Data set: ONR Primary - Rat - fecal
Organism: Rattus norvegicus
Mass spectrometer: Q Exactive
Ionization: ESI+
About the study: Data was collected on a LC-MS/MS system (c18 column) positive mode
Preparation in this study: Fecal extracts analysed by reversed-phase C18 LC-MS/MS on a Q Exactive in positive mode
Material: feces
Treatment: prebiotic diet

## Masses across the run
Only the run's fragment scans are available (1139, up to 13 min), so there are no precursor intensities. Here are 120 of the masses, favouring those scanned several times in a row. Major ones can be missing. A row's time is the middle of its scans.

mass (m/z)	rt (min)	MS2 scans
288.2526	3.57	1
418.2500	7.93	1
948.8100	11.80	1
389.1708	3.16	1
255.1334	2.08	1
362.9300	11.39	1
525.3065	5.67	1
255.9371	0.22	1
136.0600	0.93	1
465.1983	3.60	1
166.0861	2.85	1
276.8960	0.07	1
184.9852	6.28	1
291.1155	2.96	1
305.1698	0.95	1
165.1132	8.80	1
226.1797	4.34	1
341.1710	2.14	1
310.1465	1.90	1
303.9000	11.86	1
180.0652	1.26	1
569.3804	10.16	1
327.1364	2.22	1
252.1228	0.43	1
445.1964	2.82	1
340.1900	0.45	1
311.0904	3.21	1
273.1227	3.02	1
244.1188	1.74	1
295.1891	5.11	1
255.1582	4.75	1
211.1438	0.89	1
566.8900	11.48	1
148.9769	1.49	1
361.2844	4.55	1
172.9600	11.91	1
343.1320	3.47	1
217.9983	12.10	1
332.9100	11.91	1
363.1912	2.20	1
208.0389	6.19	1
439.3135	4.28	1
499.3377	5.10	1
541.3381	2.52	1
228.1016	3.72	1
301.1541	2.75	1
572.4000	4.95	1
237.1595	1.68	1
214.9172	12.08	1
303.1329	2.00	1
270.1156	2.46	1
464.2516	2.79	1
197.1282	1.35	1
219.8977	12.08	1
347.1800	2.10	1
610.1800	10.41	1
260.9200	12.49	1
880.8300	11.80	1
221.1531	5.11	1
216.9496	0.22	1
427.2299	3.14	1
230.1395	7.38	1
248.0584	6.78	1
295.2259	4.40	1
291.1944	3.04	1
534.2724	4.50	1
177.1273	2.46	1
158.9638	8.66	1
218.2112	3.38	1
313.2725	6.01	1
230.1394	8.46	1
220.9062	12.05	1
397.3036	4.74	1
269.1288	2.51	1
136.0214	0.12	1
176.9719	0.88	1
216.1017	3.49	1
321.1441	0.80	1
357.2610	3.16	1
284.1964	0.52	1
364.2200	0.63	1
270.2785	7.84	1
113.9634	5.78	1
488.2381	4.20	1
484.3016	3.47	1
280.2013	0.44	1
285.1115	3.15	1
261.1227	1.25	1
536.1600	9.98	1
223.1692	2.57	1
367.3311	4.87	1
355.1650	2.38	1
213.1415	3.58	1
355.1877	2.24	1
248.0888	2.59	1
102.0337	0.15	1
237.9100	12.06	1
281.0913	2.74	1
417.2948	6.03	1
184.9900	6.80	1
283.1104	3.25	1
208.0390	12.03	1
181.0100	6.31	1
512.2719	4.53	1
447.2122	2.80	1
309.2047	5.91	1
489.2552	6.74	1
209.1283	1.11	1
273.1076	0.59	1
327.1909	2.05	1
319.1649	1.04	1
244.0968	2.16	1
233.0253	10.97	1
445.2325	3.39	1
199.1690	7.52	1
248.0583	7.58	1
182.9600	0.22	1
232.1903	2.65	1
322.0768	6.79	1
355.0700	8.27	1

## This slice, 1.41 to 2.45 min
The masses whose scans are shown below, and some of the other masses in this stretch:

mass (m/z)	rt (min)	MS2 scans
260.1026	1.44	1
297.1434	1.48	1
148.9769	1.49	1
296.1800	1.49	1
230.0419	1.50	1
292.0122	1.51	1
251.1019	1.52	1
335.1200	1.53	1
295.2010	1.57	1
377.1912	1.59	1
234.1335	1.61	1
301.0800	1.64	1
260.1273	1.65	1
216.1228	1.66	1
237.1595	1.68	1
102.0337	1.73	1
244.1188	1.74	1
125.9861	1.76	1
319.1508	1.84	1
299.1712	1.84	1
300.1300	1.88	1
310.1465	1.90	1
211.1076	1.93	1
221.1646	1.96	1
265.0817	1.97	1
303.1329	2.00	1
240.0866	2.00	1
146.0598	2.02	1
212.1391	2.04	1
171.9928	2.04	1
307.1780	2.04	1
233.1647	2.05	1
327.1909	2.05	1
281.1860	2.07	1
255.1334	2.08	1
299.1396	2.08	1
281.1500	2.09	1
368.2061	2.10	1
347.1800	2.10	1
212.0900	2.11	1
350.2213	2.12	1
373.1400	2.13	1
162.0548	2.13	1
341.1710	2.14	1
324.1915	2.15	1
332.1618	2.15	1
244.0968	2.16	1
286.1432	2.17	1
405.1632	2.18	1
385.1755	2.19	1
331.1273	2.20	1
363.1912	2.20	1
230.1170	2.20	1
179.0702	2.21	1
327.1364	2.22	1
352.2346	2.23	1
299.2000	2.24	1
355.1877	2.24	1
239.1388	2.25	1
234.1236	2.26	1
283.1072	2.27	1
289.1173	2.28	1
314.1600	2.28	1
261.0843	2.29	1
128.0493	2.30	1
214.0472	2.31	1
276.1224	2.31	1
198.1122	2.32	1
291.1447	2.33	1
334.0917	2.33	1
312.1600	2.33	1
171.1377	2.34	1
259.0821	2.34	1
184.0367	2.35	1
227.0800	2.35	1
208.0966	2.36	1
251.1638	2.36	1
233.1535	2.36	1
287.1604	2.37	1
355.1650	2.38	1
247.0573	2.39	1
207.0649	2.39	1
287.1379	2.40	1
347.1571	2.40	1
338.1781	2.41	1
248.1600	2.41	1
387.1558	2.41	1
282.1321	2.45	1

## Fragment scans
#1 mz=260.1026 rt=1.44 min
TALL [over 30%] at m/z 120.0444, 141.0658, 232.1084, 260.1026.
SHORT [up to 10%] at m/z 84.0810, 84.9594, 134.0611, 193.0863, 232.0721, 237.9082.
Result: Tentative composition C13H14N3O3+. This ion alone may not settle the call. (p = 0.58).
Annotated peaks: 84.0810: C5H10N+ (loss of C8H4N2O3); 120.0444: C7H6NO+ (loss of C6H8N2O2); 141.0658: C6H9N2O2+ (loss of C7H5NO); 193.0863: C11H13O3+ (loss of C2HN3); 232.0721: C11H10N3O3+ (loss of C2H4); 232.1084: C12H14N3O2+ (loss of CO); 260.1026: C13H14N3O3+ (precursor)

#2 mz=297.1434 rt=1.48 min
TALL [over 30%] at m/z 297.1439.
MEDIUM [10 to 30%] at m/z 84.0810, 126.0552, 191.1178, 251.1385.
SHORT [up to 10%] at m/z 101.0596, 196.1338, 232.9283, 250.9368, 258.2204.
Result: C14H21N2O5+; most likely C14H20N2O5 as [M+H]+. No structure assigned. (p = 0.71). Likely class: Carboxylic acids and derivatives.
Annotated peaks: 84.0810: C5H10N+; 101.0596: C5H9O2+ (loss of C9H12N2O3); 126.0552: C6H8NO2+ (loss of C8H13NO3); 191.1178: C11H15N2O+ (loss of C3H6O4); 196.1338: C11H18NO2+ (loss of C3H3NO3); 251.1385: C13H19N2O3+ (loss of CH2O2); 297.1439: C14H21N2O5+ (precursor)
Structure candidates for C14H21N2O5 [M]+, most likely first: 0.13 CC(=O)NC(CCCC[n+]1cc(O)cc(CO)c1)C(=O)O; 0.87 other

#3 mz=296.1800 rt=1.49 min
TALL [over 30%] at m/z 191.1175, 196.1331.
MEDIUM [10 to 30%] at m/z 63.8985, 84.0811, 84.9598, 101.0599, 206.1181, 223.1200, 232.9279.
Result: Low-mass fragments fit 101.0599 C5H9O2+, 84.0811 C5H10N+. No confident formula. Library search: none.

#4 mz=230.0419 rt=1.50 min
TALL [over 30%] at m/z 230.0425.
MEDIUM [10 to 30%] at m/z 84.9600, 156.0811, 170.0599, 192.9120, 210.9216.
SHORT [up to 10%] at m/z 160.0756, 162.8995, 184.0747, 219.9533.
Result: Reads as inorganic or metal-containing ion. (p = 0.65)

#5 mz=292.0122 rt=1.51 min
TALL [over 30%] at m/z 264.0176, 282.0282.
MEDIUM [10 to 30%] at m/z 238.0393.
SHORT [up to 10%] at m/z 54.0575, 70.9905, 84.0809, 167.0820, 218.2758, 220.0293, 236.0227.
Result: Reads as metal adduct ion. (p = 0.54)

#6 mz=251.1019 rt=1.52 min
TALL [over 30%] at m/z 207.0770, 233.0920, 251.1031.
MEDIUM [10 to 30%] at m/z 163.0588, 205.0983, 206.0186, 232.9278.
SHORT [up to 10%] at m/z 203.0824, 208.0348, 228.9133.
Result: Precursor loses H2O to 233.0920. No confident formula. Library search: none.

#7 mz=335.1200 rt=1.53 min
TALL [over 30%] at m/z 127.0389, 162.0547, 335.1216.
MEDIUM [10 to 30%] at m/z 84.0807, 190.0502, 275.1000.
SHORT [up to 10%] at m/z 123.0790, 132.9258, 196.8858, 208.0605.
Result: Tentative composition C14H20N2NaO6+. This ion alone may not settle the call. (p = 0.81).
Annotated peaks: 84.0807: C5H10N+; 123.0790: C6H12NaO+; 127.0389: C6H7O3+; 162.0547: C9H8NO2+ (loss of C5H12NNaO4); 190.0502: C10H8NO3+; 208.0605: C10H10NO4+ (loss of C4H10NNaO2); 275.1000: C12H16N2NaO4+ (loss of C2H4O2); 335.1216: C14H20N2NaO6+ (precursor)

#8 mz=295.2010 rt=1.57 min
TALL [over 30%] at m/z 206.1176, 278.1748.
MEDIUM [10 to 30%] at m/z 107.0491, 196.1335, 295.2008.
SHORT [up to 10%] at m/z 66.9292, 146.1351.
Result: Ion C16H27N2O3+; neutral C16H26N2O3, RDBE 5; structure open.
Annotated peaks: 107.0491: C7H7O+ (loss of C9H20N2O2); 196.1335: C11H18NO2+ (loss of C5H9NO); 206.1176: C12H16NO2+ (loss of C4H11NO); 278.1748: C16H24NO3+ (loss of NH3); 295.2008: C16H27N2O3+ (precursor)

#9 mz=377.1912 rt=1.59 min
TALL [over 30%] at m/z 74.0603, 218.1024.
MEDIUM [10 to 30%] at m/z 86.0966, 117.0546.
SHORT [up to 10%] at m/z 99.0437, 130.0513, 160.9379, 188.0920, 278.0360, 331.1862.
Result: C16H29N2O8+; most likely C16H28N2O8 as [M+H]+. No structure assigned. (p = 0.77).
Annotated peaks: 74.0603: C3H8NO+; 86.0966: C5H12N+; 99.0437: C5H7O2+; 117.0546: C5H9O3+; 188.0920: C8H14NO4+ (loss of C8H15NO4); 218.1024: C9H16NO5+ (loss of C7H13NO3); 331.1862: C15H27N2O6+ (loss of CH2O2)

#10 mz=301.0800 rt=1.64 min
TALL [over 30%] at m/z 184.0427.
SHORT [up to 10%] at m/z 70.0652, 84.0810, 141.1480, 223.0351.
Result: Low-mass fragments fit 84.0810 C5H10N+, 70.0652 C4H8N+. Ranked ion formulas (unconfirmed): C16H14FN2OS+ 0.08. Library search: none.

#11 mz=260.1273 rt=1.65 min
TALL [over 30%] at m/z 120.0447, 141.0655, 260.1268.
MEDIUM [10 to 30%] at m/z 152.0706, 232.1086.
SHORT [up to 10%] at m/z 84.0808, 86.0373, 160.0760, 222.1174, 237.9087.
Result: Low-mass fragments fit 84.0808 C5H10N+. Often a marker: 84.0808 (lysine or pipecolate immonium); isomers are possible. No confident formula. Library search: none.

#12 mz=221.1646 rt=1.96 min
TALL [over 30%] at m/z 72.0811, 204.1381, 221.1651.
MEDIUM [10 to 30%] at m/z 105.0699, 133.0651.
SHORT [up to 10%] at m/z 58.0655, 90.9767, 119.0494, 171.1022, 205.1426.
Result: C13H21N2O+; most likely C13H20N2O as [M+H]+. No structure assigned. (p = 0.96).
Annotated peaks: 58.0655: C3H8N+ (loss of C10H13NO); 72.0811: C4H10N+ (loss of C9H11NO); 105.0699: C8H9+ (loss of C5H12N2O); 119.0494: C8H7O+ (loss of C5H14N2); 133.0651: C9H9O+ (loss of C4H12N2); 204.1381: C13H18NO+ (loss of NH3); 221.1651: C13H21N2O+ (precursor)
Structure candidates for C13H20N2O [M+H]+, most likely first: 0.17 N-(4-aminobutyl)-3-phenylpropanamide, NCCCCNC(=O)CCc1ccccc1 (in silico); 0.05 CCN(CCN)CC1COc2ccccc21; 0.78 other

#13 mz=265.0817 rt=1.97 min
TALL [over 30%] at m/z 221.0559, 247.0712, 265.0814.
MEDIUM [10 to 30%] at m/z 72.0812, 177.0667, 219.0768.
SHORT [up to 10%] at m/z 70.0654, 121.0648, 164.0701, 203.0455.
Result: Tentative composition C12H13N2O5+. (p = 0.64).
Annotated peaks: 70.0654: C4H8N+ (loss of C8H5NO5); 164.0701: C9H10NO2+ (loss of C3H3NO3); 177.0667: C9H9N2O2+ (loss of C3H4O3); 203.0455: C10H7N2O3+ (loss of C2H6O2); 219.0768: C11H11N2O3+ (loss of CH2O2); 221.0559: C10H9N2O4+ (loss of C2H4O); 247.0712: C12H11N2O4+ (loss of H2O); 265.0814: C12H13N2O5+ (precursor)

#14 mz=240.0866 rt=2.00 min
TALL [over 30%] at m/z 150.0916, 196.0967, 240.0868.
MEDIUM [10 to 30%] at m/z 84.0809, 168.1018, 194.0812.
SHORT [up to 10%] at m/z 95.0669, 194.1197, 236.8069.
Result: Tentative composition C11H14NO5+. (p = 0.83).
Annotated peaks: 84.0809: C5H10N+ (loss of C6H4O5); 150.0916: C9H12NO+ (loss of C2H2O4); 168.1018: C9H14NO2+ (loss of C2O3); 194.0812: C10H12NO3+ (loss of CH2O2); 196.0967: C10H14NO3+ (loss of CO2); 240.0868: C11H14NO5+ (precursor)
Structure candidates for C11H13NO5 [M+H]+, most likely first: 0.14 2-[(carboxymethyl)(methyl)amino]-5-methoxybenzoic acid, COc1ccc(N(C)CC(=O)O)c(C(=O)O)c1; 0.04 CC(C)Cc1ncc(C(=O)CC(=O)C(=O)O)o1; 0.82 other

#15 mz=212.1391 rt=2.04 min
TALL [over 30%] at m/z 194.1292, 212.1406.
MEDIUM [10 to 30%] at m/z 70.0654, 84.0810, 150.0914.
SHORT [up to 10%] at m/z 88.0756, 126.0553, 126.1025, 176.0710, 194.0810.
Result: Tentative composition C10H18N3O2+. (p = 0.83).
Annotated peaks: 70.0654: C4H8N+ (loss of C6H10N2O2); 84.0810: C5H10N+ (loss of C5H8N2O2); 88.0756: C4H10NO+ (loss of C6H8N2O); 126.0553: C6H8NO2+ (loss of C4H10N2); 126.1025: C6H12N3+ (loss of C4H6O2); 150.0914: C9H12NO+ (loss of CH6N2O); 194.1292: C10H16N3O+ (loss of H2O); 212.1406: C10H18N3O2+ (precursor)

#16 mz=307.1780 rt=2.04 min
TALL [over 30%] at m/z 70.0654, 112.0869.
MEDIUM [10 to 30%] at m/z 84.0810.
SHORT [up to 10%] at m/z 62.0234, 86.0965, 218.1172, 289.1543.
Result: Low-mass fragments fit 84.0810 C5H10N+, 70.0654 C4H8N+. Often a marker: 84.0810 (lysine or pipecolate immonium), 70.0654 (proline immonium); isomers are possible. Ranked ion formulas (unconfirmed): C12H27N4O3S+ 0.17. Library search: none.

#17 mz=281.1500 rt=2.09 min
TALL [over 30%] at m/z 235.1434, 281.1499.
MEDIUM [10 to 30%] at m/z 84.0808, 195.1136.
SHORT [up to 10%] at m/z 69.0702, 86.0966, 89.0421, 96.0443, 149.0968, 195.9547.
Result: Tentatively Tyrosyl-Valine, CC(C)C(NC(=O)C(N)Cc1ccc(O)cc1)C(=O)O or a related isomer (C14H20N2O4, [M+H]+). This scan alone may not settle the call. (p = 0.61).
Annotated peaks: 69.0702: C5H9+; 84.0808: C5H10N+ (loss of C9H11NO4); 86.0966: C5H12N+ (loss of C9H9NO4); 96.0443: C5H6NO+ (loss of C9H15NO3); 149.0968: C10H13O+ (loss of C4H8N2O3); 195.1136: C10H15N2O2+ (loss of C4H6O2); 235.1434: C13H19N2O2+ (loss of CH2O2); 281.1499: C14H21N2O4+ (precursor)

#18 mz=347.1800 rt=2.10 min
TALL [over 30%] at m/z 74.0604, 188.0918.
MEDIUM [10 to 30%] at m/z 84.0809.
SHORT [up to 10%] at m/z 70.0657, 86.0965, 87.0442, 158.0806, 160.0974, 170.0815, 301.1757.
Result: Best formula C15H26N2O7 as [M+H]+; not identified further.
Annotated peaks: 70.0657: C4H8N+; 74.0604: C3H8NO+; 84.0809: C5H10N+; 86.0965: C5H12N+; 87.0442: C4H7O2+; 158.0806: C7H12NO3+ (loss of C8H15NO4); 160.0974: C7H14NO3+ (loss of C8H13NO4); 170.0815: C8H12NO3+ (loss of C7H15NO4); 188.0918: C8H14NO4+ (loss of C7H13NO3); 301.1757: C14H25N2O5+ (loss of CH2O2)

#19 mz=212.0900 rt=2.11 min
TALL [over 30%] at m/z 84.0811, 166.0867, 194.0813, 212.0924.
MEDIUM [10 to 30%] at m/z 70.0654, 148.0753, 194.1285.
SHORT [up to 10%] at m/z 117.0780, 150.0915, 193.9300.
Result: Precursor loses CH2O2 + H2O to 148.0753. Low-mass fragments fit 150.0915 C9H12NO+, 84.0811 C5H10N+, 70.0654 C4H8N+. Often a marker: 84.0811 (lysine or pipecolate immonium), 70.0654 (proline immonium); isomers are possible. No confident formula. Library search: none.

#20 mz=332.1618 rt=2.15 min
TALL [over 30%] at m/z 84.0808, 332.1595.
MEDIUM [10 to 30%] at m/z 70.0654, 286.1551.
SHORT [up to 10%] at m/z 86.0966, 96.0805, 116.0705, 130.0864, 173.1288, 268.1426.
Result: Low-mass fragments fit 130.0864 C6H12NO2+, 116.0705 C5H10NO2+, 96.0805 C6H10N+, 86.0966 C5H12N+, 84.0808 C5H10N+, 70.0654 C4H8N+. Often a marker: 84.0808 (lysine or pipecolate immonium); isomers are possible. Ranked ion formulas (unconfirmed): C15H27NO5P+ 0.50. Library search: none.

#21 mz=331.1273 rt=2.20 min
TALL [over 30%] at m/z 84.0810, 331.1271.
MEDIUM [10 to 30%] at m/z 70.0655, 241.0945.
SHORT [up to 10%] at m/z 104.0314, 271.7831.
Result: Low-mass fragments fit 84.0810 C5H10N+, 70.0655 C4H8N+. Often a marker: 84.0810 (lysine or pipecolate immonium), 70.0655 (proline immonium); isomers are possible. Ranked ion formulas (unconfirmed): C17H19N2O5+ 0.30. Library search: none.

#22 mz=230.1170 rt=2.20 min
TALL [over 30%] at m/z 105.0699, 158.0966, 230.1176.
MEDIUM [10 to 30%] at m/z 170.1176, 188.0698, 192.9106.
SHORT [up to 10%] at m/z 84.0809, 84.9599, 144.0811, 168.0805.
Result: The ion is C14H16NO2+. (p = 0.95).
Annotated peaks: 84.0809: C5H10N+ (loss of C9H6O2); 105.0699: C8H9+ (loss of C6H7NO2); 144.0811: C10H10N+ (loss of C4H6O2); 158.0966: C11H12N+ (loss of C3H4O2); 168.0805: C12H10N+ (loss of C2H6O2); 188.0698: C11H10NO2+ (loss of C3H6); 230.1176: C14H16NO2+ (precursor)

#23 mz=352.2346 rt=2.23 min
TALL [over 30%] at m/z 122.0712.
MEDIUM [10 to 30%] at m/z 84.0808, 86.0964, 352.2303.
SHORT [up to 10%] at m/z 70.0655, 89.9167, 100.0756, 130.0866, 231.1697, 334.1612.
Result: Low-mass fragments fit 86.0964 C5H12N+, 84.0808 C5H10N+, 70.0655 C4H8N+. Often a marker: 86.0964 (leucine or isoleucine immonium), 84.0808 (lysine or pipecolate immonium); isomers are possible. No confident formula. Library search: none.

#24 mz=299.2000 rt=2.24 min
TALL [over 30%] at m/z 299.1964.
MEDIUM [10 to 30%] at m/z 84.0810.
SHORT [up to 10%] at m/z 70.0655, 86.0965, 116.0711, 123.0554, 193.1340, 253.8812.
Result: Low-mass fragments fit 86.0965 C5H12N+, 84.0810 C5H10N+, 70.0655 C4H8N+. Often a marker: 86.0965 (leucine or isoleucine immonium), 84.0810 (lysine or pipecolate immonium), 70.0655 (proline immonium); isomers are possible. No confident formula. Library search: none.

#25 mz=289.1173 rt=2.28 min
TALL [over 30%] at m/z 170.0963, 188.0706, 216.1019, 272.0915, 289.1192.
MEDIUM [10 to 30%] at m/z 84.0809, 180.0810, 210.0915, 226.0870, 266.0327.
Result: The ion is C15H17N2O4+. (p = 1.00). Likely class: Harmala alkaloids.
Annotated peaks: 84.0809: C5H10N+; 170.0963: C12H12N+ (loss of C3H5NO4); 180.0810: C13H10N+ (loss of C2H7NO4); 188.0706: C11H10NO2+ (loss of C4H7NO2); 210.0915: C14H12NO+ (loss of CH5NO3); 216.1019: C13H14NO2+ (loss of C2H3NO2); 226.0870: C14H12NO2+ (loss of CH5NO2); 272.0915: C15H14NO4+ (loss of NH3); 289.1192: C15H17N2O4+ (precursor)

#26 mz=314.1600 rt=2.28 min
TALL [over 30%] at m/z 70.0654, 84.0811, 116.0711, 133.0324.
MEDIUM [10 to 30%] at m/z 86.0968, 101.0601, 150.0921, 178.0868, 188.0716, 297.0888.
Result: Low-mass fragments fit 150.0921 C9H12NO+, 116.0711 C5H10NO2+, 101.0601 C5H9O2+, 86.0968 C5H12N+, 84.0811 C5H10N+, 70.0654 C4H8N+. Often a marker: 86.0968 (leucine or isoleucine immonium), 84.0811 (lysine or pipecolate immonium), 70.0654 (proline immonium); isomers are possible. No confident formula. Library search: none.

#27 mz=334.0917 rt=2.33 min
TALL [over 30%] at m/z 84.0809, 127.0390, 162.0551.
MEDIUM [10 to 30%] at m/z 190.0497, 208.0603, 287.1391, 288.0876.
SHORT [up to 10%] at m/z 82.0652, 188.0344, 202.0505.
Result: Ion C16H16NO7+; neutral C16H15NO7, RDBE 10; structure open.
Annotated peaks: 82.0652: C5H8N+; 84.0809: C5H10N+; 127.0390: C6H7O3+; 162.0551: C9H8NO2+ (loss of C7H8O5); 188.0344: C10H6NO3+ (loss of C6H10O4); 190.0497: C10H8NO3+ (loss of C6H8O4); 208.0603: C10H10NO4+ (loss of C6H6O3); 288.0876: C15H14NO5+ (loss of CH2O2)

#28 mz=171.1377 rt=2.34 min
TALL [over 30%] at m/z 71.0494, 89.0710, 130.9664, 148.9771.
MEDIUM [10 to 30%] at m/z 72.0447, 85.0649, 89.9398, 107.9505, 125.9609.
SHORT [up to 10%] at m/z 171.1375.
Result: The ion is C10H19O2+. Some main peaks are unassigned, so the spectrum may be mixed.

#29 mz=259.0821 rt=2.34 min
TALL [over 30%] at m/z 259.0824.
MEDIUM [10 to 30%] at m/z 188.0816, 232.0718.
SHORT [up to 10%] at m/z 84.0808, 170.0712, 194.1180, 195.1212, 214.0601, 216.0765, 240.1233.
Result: C12H11N4O3+; most likely C12H10N4O3 as [M+H]+. No structure assigned. This scan alone may not settle the call. (p = 0.91).
Annotated peaks: 170.0712: C10H8N3+ (loss of C2H3NO3); 188.0816: C10H10N3O+ (loss of C2HNO2); 214.0601: C11H8N3O2+ (loss of CH3NO); 216.0765: C11H10N3O2+ (loss of HNCO); 232.0718: C11H10N3O3+ (loss of HCN); 259.0824: C12H11N4O3+ (precursor)
Structure candidates for C12H10N4O3 [M+H]+, most likely first: 0.09 8-methoxy-7-methyl-1H-benzo[g]pteridine-2,4-dione, COc1cc2nc3[nH]c(=O)[nH]c(=O)c3nc2cc1C; 0.06 11-hydroxylumichrome, Cc1cc2nc3[nH]c(=O)[nH]c(=O)c3nc2cc1CO; 0.85 other

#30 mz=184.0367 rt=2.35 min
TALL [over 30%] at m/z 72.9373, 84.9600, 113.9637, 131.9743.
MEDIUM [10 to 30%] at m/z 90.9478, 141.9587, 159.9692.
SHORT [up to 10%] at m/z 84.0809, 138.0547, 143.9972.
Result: Reads as inorganic or metal-containing ion. (p = 0.80)

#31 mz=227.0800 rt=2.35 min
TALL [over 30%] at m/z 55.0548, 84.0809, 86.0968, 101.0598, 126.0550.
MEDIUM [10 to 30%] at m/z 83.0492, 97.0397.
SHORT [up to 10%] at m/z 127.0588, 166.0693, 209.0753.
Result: Low-mass fragments fit 126.0550 C6H8NO2+, 101.0598 C5H9O2+, 97.0397 C4H5N2O+, 86.0968 C5H12N+, 84.0809 C5H10N+, 83.0492 C5H7O+, 55.0548 C4H7+. Often a marker: 86.0968 (leucine or isoleucine immonium), 84.0809 (lysine or pipecolate immonium); isomers are possible. Ranked ion formulas (unconfirmed): C13H11N2O2+ 0.32. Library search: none.

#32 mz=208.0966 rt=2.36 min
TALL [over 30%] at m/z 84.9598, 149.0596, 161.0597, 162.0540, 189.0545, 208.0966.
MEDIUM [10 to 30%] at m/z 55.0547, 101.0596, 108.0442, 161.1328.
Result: Tentative composition C11H14NO3+. This ion alone may not settle the call. (p = 0.89).
Annotated peaks: 55.0547: C4H7+ (loss of C7H7NO3); 101.0596: C5H9O2+ (loss of C6H5NO); 108.0442: C6H6NO+ (loss of C5H8O2); 149.0596: C9H9O2+ (loss of C2H5NO); 161.0597: C10H9O2+ (loss of CH5NO); 162.0540: C9H8NO2+ (loss of C2H6O); 208.0966: C11H14NO3+ (precursor)

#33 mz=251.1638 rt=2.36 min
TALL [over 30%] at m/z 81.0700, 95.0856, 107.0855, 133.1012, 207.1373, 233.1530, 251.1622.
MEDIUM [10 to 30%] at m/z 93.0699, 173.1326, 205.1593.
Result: Precursor loses H2O to 233.1530, CH2O2 to 205.1593. Low-mass fragments fit 173.1326 C13H17+, 133.1012 C10H13+, 107.0855 C8H11+, 95.0856 C7H11+, 93.0699 C7H9+, 81.0700 C6H9+. No confident formula. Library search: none.

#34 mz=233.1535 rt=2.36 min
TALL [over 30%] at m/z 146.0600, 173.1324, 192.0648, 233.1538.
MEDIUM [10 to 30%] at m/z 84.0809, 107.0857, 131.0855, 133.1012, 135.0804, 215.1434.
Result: Precursor loses H2O to 215.1434, C2H4O2 to 173.1324. Low-mass fragments fit 173.1324 C13H17+, 133.1012 C10H13+, 131.0855 C10H11+, 107.0857 C8H11+, 84.0809 C5H10N+. Often a marker: 84.0809 (lysine or pipecolate immonium); isomers are possible. No confident formula. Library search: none.

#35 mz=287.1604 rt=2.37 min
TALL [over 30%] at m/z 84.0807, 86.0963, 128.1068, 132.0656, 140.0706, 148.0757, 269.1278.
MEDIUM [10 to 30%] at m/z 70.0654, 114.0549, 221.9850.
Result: Precursor loses C8H13NO5 to 84.0807. Low-mass fragments fit 132.0656 C5H10NO3+, 114.0549 C5H8NO2+, 86.0963 C5H12N+, 84.0807 C5H10N+, 70.0654 C4H8N+. Often a marker: 86.0963 (leucine or isoleucine immonium), 84.0807 (lysine or pipecolate immonium), 70.0654 (proline immonium); isomers are possible. No confident formula. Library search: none.

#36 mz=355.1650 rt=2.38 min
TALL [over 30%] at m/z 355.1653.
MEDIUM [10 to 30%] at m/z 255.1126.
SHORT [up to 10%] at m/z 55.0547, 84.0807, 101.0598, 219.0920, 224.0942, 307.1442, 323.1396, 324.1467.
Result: Tentative composition C20H23N2O4+. This ion alone may not settle the call. (p = 0.53).
Annotated peaks: 55.0547: C4H7+; 84.0807: C5H10N+; 101.0598: C5H9O2+; 219.0920: C15H11N2+ (loss of C5H12O4); 224.0942: C14H12N2O+•; 255.1126: C15H15N2O2+ (loss of C5H8O2); 307.1442: C19H19N2O2+ (loss of CH4O2); 323.1396: C19H19N2O3+ (loss of CH4O); 324.1467: C19H20N2O3+•; 355.1653: C20H23N2O4+ (precursor)

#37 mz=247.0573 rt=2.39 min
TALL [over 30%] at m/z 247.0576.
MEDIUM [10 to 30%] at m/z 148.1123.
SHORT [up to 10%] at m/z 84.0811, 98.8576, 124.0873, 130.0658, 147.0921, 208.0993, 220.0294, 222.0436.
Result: No confident formula. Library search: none.

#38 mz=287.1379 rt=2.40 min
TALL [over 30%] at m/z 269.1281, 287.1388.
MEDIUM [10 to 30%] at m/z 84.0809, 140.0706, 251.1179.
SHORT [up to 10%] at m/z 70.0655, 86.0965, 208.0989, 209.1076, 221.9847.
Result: Best formula C16H18N2O3 as [M+H]+; not identified further.
Annotated peaks: 70.0655: C4H8N+; 84.0809: C5H10N+; 86.0965: C5H12N+; 140.0706: C7H10NO2+ (loss of C9H9NO); 209.1076: C14H13N2+ (loss of C2H6O3); 251.1179: C16H15N2O+ (loss of 2 H2O); 269.1281: C16H17N2O2+ (loss of H2O); 287.1388: C16H19N2O3+ (precursor)

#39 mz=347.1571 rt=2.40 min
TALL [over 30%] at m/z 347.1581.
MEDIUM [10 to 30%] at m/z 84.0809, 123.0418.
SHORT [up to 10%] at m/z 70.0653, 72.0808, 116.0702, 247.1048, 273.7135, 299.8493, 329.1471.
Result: Tentative composition C16H24N2NaO5+. This ion alone may not settle the call. (p = 0.79).
Annotated peaks: 70.0653: C4H8N+; 72.0808: C4H10N+; 84.0809: C5H10N+; 116.0702: C5H10NO2+; 123.0418: C5H8NaO2+; 247.1048: C11H16N2NaO3+ (loss of C5H8O2); 329.1471: C16H22N2NaO4+ (loss of H2O); 347.1581: C16H24N2NaO5+ (precursor)

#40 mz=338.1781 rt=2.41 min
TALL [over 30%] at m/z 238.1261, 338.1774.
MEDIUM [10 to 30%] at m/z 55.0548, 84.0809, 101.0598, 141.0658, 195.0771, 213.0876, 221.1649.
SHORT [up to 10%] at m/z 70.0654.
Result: Low-mass fragments fit 141.0658 C6H9N2O2+, 101.0598 C5H9O2+, 84.0809 C5H10N+, 70.0654 C4H8N+, 55.0548 C4H7+. Ranked ion formulas (unconfirmed): C18H28NO3S+ 0.43. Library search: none.

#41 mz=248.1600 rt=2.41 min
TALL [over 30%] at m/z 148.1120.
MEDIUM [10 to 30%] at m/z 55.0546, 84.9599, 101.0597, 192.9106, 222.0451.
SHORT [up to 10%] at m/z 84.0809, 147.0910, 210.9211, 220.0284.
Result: Low-mass fragments fit 101.0597 C5H9O2+, 84.0809 C5H10N+, 55.0546 C4H7+. No confident formula. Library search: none.

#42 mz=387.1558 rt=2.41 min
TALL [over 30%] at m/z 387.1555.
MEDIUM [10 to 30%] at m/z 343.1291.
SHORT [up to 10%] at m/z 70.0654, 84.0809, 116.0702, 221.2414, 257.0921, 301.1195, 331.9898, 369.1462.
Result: Precursor loses H2O to 369.1462. Low-mass fragments fit 116.0702 C5H10NO2+, 84.0809 C5H10N+, 70.0654 C4H8N+. Often a marker: 84.0809 (lysine or pipecolate immonium), 70.0654 (proline immonium); isomers are possible. Ranked ion formulas (unconfirmed): C20H23N2O6+ 0.26. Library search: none.

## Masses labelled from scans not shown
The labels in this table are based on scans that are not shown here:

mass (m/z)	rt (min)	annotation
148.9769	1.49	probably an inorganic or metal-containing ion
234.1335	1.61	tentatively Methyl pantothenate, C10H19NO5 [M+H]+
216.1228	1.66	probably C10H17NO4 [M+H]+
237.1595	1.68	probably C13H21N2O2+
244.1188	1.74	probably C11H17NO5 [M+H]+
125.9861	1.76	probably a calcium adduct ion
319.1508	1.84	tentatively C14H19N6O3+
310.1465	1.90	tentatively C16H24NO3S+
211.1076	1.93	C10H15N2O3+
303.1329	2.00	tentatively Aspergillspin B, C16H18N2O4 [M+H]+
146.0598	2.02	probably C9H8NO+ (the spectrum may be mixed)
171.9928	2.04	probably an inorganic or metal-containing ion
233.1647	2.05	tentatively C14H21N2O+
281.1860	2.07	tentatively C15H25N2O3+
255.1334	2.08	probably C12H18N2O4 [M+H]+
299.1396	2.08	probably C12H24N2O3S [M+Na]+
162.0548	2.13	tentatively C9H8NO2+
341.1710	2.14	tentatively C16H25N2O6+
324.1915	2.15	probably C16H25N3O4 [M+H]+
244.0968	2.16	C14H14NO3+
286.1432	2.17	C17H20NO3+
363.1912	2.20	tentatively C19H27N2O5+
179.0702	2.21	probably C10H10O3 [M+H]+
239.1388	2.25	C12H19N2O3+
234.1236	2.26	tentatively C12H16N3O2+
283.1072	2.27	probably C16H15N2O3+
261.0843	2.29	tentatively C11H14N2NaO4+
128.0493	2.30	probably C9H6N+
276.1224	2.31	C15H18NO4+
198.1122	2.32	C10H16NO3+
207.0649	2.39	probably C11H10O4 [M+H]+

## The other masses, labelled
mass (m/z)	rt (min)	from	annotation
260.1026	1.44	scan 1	tentatively C13H14N3O3+
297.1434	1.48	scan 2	probably C14H20N2O5 [M+H]+
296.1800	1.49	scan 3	no label
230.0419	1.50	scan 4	probably an inorganic or metal-containing ion
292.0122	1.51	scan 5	probably a metal adduct ion
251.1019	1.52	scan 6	no label
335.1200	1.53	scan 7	tentatively C14H20N2NaO6+
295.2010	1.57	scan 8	C16H27N2O3+
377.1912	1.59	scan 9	probably C16H28N2O8 [M+H]+
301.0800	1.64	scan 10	no label
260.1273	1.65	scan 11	no label
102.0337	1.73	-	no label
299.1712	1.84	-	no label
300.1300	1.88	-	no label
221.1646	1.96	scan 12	probably C13H20N2O [M+H]+
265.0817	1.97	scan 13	tentatively C12H13N2O5+
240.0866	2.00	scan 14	tentatively C11H14NO5+
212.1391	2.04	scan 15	tentatively C10H18N3O2+
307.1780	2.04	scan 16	no label
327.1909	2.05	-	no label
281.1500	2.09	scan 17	tentatively Tyrosyl-Valine or an isomer, C14H20N2O4 [M+H]+
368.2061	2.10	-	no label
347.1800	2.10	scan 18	probably C15H26N2O7 [M+H]+
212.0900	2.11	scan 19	no label
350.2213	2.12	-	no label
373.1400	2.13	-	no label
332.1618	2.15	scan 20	no label
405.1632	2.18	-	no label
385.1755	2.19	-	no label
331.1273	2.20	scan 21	no label
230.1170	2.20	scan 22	C14H16NO2+
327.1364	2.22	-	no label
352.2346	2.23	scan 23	no label
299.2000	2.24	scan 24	no label
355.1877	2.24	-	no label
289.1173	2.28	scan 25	C15H17N2O4+
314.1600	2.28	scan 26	no label
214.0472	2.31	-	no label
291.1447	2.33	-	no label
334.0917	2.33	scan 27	C16H16NO7+
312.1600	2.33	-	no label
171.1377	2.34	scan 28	probably C10H19O2+ (the spectrum may be mixed)
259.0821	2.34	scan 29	probably C12H10N4O3 [M+H]+
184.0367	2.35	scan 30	probably an inorganic or metal-containing ion
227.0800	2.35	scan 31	no label
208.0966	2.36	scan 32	tentatively C11H14NO3+
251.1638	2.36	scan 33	no label
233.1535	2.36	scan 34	no label
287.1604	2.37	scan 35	no label
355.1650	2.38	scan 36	tentatively C20H23N2O4+
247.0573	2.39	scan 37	no label
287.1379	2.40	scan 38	probably C16H18N2O3 [M+H]+
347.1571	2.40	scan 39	tentatively C16H24N2NaO5+
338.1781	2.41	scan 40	no label
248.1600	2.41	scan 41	no label
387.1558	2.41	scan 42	no label
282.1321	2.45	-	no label